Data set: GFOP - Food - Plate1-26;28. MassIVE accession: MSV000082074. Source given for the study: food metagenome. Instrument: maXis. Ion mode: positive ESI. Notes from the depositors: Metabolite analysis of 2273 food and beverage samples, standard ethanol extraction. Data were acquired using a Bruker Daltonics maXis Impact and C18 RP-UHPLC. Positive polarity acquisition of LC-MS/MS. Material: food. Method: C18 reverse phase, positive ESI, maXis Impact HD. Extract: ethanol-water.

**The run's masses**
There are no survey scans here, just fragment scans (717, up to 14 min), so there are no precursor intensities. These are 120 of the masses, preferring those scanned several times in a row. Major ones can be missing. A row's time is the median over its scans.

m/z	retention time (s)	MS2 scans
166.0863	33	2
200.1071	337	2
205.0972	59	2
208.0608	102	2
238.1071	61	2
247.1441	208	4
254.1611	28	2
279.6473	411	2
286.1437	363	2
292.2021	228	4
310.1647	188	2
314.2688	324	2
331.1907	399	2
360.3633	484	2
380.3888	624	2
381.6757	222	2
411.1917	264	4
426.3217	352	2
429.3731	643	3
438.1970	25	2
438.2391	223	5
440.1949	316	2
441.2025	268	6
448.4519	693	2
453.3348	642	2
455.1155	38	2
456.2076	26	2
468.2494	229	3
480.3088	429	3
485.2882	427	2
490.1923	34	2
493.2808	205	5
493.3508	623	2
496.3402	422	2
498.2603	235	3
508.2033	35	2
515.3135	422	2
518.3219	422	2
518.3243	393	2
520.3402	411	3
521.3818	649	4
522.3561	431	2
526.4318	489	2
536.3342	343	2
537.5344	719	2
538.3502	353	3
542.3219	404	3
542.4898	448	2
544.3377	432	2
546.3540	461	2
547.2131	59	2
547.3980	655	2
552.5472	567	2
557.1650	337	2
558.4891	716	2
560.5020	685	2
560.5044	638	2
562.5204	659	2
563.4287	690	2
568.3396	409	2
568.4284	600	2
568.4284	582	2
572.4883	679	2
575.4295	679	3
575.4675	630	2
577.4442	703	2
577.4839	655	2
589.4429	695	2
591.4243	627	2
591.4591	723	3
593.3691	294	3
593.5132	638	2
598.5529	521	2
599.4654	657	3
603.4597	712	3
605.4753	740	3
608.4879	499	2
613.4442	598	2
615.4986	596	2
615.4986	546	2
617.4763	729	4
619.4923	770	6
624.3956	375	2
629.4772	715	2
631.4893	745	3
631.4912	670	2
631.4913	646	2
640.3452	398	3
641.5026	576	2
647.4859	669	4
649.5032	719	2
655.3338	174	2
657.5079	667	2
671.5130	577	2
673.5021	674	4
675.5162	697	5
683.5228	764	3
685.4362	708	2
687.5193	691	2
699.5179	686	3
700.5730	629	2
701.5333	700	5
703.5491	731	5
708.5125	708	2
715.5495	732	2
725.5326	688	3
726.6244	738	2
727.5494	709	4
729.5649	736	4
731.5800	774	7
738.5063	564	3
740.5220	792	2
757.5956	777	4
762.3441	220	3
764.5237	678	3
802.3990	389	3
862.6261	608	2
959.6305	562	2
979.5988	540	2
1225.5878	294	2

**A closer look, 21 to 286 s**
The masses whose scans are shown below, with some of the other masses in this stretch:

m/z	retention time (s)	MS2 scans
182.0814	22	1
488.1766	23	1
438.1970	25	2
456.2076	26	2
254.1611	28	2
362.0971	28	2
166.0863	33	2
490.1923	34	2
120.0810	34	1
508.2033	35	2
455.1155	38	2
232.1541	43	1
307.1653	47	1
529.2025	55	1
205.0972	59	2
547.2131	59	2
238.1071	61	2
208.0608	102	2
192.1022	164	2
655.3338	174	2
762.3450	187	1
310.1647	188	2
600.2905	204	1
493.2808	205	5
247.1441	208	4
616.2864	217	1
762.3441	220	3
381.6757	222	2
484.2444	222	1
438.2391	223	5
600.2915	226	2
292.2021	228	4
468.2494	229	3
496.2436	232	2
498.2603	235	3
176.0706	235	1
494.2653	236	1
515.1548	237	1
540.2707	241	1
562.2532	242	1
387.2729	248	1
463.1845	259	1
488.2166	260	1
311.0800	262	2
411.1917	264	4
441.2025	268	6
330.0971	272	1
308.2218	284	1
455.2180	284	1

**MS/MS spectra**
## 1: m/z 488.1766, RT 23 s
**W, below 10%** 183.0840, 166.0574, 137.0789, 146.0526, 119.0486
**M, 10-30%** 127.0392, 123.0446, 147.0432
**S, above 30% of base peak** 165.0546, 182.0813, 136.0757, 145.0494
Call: Fragments: 182.0813 C9H12NO3+, 165.0546 C9H9O3+, 136.0757 C8H10NO+. The ion is C21H30NO12+. (p = 0.97) Class: Carboxylic acids and derivatives.

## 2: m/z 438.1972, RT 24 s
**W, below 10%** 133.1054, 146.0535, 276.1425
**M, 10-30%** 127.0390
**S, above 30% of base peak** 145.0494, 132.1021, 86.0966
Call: Fragments: 145.0494 C6H9O4+, 132.1021 C6H14NO2+, 86.0966 C5H12N+. The ion is C18H32NO11+. (p = 0.97)

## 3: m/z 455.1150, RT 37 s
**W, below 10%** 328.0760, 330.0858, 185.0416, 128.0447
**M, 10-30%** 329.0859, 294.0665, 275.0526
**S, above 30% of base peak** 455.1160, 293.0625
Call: Assigned ions: 293.0625 C12H14NaO7+, 275.0526 C12H12NaO6+, 185.0416 C6H10NaO5+. Ion C18H24NaO12+, likely [M+Na]+ of C18H24O12; structure open. (p = 0.94).
Candidates for C18H24O12 [M+Na]+, with the chance of each: 24% Griselinoside, COC(=O)C1=COC(OC2OC(CO)C(O)C(O)C2O)C2C(C(=O)OC)CC(=O)C12; 8% Asperulosidic acid, CC(=O)OCC1=CC(O)C2C(C(=O)O)=COC(OC3OC(CO)C(O)C(O)C3O)C12; 68% other

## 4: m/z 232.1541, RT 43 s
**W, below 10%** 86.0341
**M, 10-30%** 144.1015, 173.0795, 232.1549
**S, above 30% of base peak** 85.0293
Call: Peaks explained: 144.1015 C7H14NO2+, 85.0293 C4H5O2+. The ion is C11H22NO4+. (p = 1.00)

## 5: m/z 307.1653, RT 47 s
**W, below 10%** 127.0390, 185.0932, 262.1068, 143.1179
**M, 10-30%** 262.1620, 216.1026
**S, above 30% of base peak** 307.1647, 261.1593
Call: Ion formula probably C16H23N2O4+. This ion alone may not settle the call. (p = 0.59)

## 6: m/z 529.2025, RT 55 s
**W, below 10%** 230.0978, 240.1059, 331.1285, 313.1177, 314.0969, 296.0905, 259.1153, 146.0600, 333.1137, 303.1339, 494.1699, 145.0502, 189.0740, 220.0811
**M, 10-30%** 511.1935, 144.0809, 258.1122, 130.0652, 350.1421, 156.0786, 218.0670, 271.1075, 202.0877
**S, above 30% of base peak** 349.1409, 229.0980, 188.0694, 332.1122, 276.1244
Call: Fragments: 349.1409 C17H21N2O6+, 229.0980 C13H13N2O2+. Ion C23H33N2O12+, likely [M+H]+ of C23H32N2O12; structure open. (p = 0.99)

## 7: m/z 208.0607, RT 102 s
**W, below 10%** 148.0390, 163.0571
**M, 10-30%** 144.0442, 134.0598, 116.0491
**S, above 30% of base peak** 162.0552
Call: Fragment formulas: 162.0552 C9H8NO2+, 144.0442 C9H6NO+, 134.0598 C8H8NO+. Ion C10H10NO4+, likely [M+H]+ of C10H9NO4; structure open. (p = 1.00).
Candidates for C10H9NO4 [M+H]+, with the chance of each: 14% 2-(7-hydroxy-2-oxo-1,3-dihydroindol-3-yl)acetic acid, O=C(O)CC1C(=O)Nc2c(O)cccc21; 5% 2-(6-hydroxy-2-oxo-1,3-dihydroindol-3-yl)acetic acid, O=C(O)CC1C(=O)Nc2cc(O)ccc21; 3% 2-(5-hydroxy-2-oxo-1,3-dihydroindol-3-yl)acetic acid, O=C(O)CC1C(=O)Nc2ccc(O)cc21 (in silico); 78% other

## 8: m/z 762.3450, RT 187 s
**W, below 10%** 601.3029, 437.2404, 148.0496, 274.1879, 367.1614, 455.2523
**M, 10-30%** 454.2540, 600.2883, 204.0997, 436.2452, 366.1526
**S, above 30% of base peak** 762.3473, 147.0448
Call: Fragment formulas: 601.3029 C33H45O10+, 454.2540 C22H36N3O7+, 436.2452 C22H34N3O6+, 147.0448 C9H7O2+. Ion C37H52N3O14+, likely [M+H]+ of C37H51N3O14; structure open. (p = 0.84).
Candidates for C37H51N3O14 [M+H]+, with the chance of each: 13% O=C(C=Cc1ccc(OC2OC(CO)C(O)C(O)C2O)cc1)NCCCCNCCCNC(=O)C=Cc1ccc(OC2OC(CO)C(O)C(O)C2O)cc1 (in silico); 87% other

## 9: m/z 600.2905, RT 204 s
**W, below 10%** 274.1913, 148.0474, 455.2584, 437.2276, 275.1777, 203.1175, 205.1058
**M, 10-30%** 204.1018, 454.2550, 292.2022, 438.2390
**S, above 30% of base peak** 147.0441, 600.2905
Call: Peaks explained: 454.2550 C22H36N3O7+, 438.2390 C25H32N3O4+, 292.2022 C16H26N3O2+, 274.1913 C16H24N3O+, 204.1018 C12H14NO2+, 147.0441 C9H7O2+. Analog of Dicoumaroyl Spermidine (O=C(C=Cc1ccc(O)cc1)NCCCCNCCCNC(=O)C=Cc1ccc(O)cc1); mass difference +162.0528, +C6H10O5. (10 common, 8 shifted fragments) Formula C31H41N3O9, [M+H]+. The scaffold is a hypothesis.

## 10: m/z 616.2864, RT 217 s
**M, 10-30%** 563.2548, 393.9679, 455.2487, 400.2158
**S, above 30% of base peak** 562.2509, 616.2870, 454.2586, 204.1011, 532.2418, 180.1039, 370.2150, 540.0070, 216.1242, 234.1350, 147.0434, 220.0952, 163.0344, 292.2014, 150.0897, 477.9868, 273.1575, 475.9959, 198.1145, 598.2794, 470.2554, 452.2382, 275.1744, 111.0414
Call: Assigned product ions: 532.2418 C28H33F3N3O4+, 454.2586 C20H33FN7O4+, 180.1039 C7H15FNO3+. Formula C30H36F3N7O4 ([M+H]+), rings plus double bonds: 15. No structure assigned.

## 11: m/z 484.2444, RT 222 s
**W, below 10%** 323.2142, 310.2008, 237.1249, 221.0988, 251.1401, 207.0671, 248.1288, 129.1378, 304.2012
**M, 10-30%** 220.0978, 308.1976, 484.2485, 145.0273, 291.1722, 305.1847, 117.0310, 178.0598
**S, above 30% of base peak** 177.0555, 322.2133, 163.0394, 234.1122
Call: Ion C26H34N3O6+, likely [M+H]+ of C26H33N3O6; structure open. (p = 0.97).
Candidates for C26H33N3O6 [M+H]+, with the chance of each: 6% Caffeoyl,feruloyl-spermidine, COc1cc(C=CC(=O)NCCCCNCCCNC(=O)C=Cc2ccc(O)c(O)c2)ccc1O; 5% COc1cc(C=CC(=O)NCCCN(CCCCN)C(=O)C=Cc2ccc(O)c(O)c2)ccc1O (in silico); 4% COc1cc(C=CC(=O)NCCCNCCCCNC(=O)C=Cc2ccc(O)c(O)c2)ccc1O (in silico); 85% other

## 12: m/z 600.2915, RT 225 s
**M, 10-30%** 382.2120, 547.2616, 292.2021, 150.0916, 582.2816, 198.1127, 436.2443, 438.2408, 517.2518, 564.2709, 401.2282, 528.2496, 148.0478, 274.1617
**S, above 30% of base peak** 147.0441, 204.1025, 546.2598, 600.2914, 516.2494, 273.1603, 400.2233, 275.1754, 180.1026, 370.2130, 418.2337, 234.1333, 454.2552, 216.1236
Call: Fragment formulas: 204.1025 C12H14NO2+, 147.0441 C9H7O2+. Ion C31H42N3O9+, likely [M+H]+ of C31H41N3O9; structure open. (p = 0.93).
Candidates for C31H41N3O9 [M+H]+, with the chance of each: 14% O=C(C=Cc1ccc(O)cc1)NCCCN(CCCCNCC(=O)C(O)C(O)C(O)CO)C(=O)C=Cc1ccc(O)cc1 (in silico); 86% other

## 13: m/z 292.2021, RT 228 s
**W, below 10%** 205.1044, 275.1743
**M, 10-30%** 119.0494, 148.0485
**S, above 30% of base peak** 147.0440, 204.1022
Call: Assigned ions: 204.1022 C12H14NO2+, 147.0440 C9H7O2+. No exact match. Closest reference: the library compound, NCCCCNCCCNC(=O)C=Cc1ccccc1 ([M+H]+ 276.2070), shifted by +15.9949 (+O). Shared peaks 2, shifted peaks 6. Likely C16H25N3O2, observed as [M+H]+. The link is tentative.

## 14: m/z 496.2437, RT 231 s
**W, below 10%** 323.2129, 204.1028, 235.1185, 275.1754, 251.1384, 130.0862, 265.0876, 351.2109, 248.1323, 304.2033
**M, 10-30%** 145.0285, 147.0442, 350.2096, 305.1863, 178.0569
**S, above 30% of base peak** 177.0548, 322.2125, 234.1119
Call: Peaks explained: 322.2125 C17H28N3O3+, 234.1119 C13H16NO3+, 177.0548 C10H9O3+. Ion C27H34N3O6+, likely [M+H]+ of C27H33N3O6; structure open. (p = 0.93).
Candidates for C27H33N3O6 [M+H]+, with the chance of each: 7% COc1cc(C=CC(=O)NCCCN(CCCCN)C(=O)C=Cc2ccc(O)c(C=O)c2)ccc1O (in silico); 4% COc1cc(C=CC(=O)N(CCCCNC=O)CCCNC(=O)C=Cc2ccc(O)cc2)ccc1O (in silico); 4% COc1cc(C=CC(=O)N(CCCCNCCCN)C(=O)C=Cc2ccc(O)c(C=O)c2)ccc1O (in silico); 85% other

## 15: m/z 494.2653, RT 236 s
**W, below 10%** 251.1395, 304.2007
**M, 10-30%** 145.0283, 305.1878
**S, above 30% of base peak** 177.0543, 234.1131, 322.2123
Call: Ion formula probably C28H36N3O5+. This ion alone may not settle the call. (p = 0.66)

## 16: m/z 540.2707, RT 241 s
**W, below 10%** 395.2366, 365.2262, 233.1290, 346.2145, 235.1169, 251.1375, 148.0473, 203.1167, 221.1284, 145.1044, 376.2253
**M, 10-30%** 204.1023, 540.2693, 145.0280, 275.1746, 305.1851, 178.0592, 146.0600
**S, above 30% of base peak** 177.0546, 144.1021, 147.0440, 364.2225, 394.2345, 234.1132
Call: Assigned ions: 177.0546 C10H9O3+, 147.0440 C9H7O2+, 144.1021 C7H14NO2+. Ion C29H38N3O7+, likely [M+H]+ of C29H37N3O7; structure open. (p = 0.97)

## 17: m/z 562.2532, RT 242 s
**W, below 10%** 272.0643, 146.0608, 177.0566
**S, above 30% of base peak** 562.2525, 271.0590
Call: Appears at about the same time as scan 16, and the two masses fit one molecule, C29H37N3O7, as [M+H]+ there and [M+Na]+ here. So this ion is probably C29H37N3NaO7+.

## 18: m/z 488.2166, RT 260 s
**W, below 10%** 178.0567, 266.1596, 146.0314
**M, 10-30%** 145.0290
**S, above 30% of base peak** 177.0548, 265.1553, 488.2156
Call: Peaks explained: 265.1553 C14H21N2O3+, 177.0548 C10H9O3+, 145.0290 C9H5O2+. Ion C26H31N3NaO5+, likely [M+Na]+ of C26H31N3O5; structure open. (p = 0.80)

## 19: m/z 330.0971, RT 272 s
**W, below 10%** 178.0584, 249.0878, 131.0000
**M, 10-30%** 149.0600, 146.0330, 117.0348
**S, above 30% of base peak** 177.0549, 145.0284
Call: Peaks explained: 177.0549 C10H9O3+, 149.0600 C9H9O2+, 145.0284 C9H5O2+. The ion is C17H16NO6+. (p = 1.00)

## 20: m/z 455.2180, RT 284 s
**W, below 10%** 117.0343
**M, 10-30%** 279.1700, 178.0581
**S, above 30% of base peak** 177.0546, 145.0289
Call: Assigned ions: 177.0546 C10H9O3+, 145.0289 C9H5O2+. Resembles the [M+H]+ spectrum of Diferuloyl putrescine (COc1cc(C=CC(=O)NCCCCNC(=O)C=Cc2ccc(O)c(OC)c2)ccc1O, m/z 441.2020); the precursor differs by +CH2. (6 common, 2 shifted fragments) That gives C25H30N2O6 ([M+H]+). Reads as one more CH2 (methylated form or homolog). The formula is firmer than the structure.

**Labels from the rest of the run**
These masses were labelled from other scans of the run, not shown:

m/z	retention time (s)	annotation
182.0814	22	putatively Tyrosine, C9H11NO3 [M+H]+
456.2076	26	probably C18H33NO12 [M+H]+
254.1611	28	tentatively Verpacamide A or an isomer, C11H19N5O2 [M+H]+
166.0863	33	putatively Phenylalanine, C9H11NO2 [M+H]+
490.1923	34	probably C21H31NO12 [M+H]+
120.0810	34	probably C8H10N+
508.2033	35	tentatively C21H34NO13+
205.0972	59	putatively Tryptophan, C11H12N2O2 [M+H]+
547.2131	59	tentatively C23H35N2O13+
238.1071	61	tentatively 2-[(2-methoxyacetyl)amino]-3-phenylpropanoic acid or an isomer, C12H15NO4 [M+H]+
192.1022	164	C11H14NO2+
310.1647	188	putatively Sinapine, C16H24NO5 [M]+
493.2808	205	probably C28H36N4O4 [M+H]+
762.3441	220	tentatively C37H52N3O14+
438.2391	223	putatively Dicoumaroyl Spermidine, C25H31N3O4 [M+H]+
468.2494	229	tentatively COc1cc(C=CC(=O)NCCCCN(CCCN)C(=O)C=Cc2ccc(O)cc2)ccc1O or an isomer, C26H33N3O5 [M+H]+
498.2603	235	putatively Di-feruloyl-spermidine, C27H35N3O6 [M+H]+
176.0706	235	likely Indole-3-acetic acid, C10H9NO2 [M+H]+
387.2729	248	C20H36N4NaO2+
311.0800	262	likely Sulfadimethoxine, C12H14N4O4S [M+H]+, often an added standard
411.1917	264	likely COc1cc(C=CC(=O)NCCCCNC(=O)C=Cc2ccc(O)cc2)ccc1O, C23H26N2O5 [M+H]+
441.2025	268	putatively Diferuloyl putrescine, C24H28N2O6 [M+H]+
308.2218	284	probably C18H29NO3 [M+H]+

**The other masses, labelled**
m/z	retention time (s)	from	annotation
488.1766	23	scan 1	C21H30NO12+
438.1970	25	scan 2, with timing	probably [M+H-H2O]+ of the molecule that gives 456.2076 (C18H33NO12)
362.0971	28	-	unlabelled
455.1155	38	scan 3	probably C18H24O12 [M+Na]+
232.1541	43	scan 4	C11H22NO4+
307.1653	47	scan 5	tentatively C16H23N2O4+
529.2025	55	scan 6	probably C23H32N2O12 [M+H]+
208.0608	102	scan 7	probably C10H9NO4 [M+H]+
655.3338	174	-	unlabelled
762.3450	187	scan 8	probably C37H51N3O14 [M+H]+
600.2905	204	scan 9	probably C31H41N3O9 [M+H]+
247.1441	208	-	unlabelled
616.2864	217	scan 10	probably C30H36F3N7O4 [M+H]+
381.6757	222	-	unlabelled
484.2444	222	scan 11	probably C26H33N3O6 [M+H]+
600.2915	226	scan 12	probably C31H41N3O9 [M+H]+
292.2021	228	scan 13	probably C16H25N3O2 [M+H]+
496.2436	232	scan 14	probably C27H33N3O6 [M+H]+
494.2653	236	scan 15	tentatively C28H36N3O5+
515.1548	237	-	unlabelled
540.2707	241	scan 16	probably C29H37N3O7 [M+H]+
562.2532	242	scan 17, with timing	probably [M+Na]+ of the molecule that gives 540.2707 (C29H37N3O7)
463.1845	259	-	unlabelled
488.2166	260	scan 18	probably C26H31N3O5 [M+Na]+
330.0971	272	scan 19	C17H16NO6+
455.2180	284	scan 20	probably C25H30N2O6 [M+H]+

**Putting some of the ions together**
- At 26 s, 2 masses probably come from one molecule, C18H33NO12: 456.2076 [M+H]+ and 438.1970 [M+H-H2O]+.
- At 241 s, 2 masses probably come from one molecule, C29H37N3O7: 540.2707 [M+H]+ and 562.2532 [M+Na]+.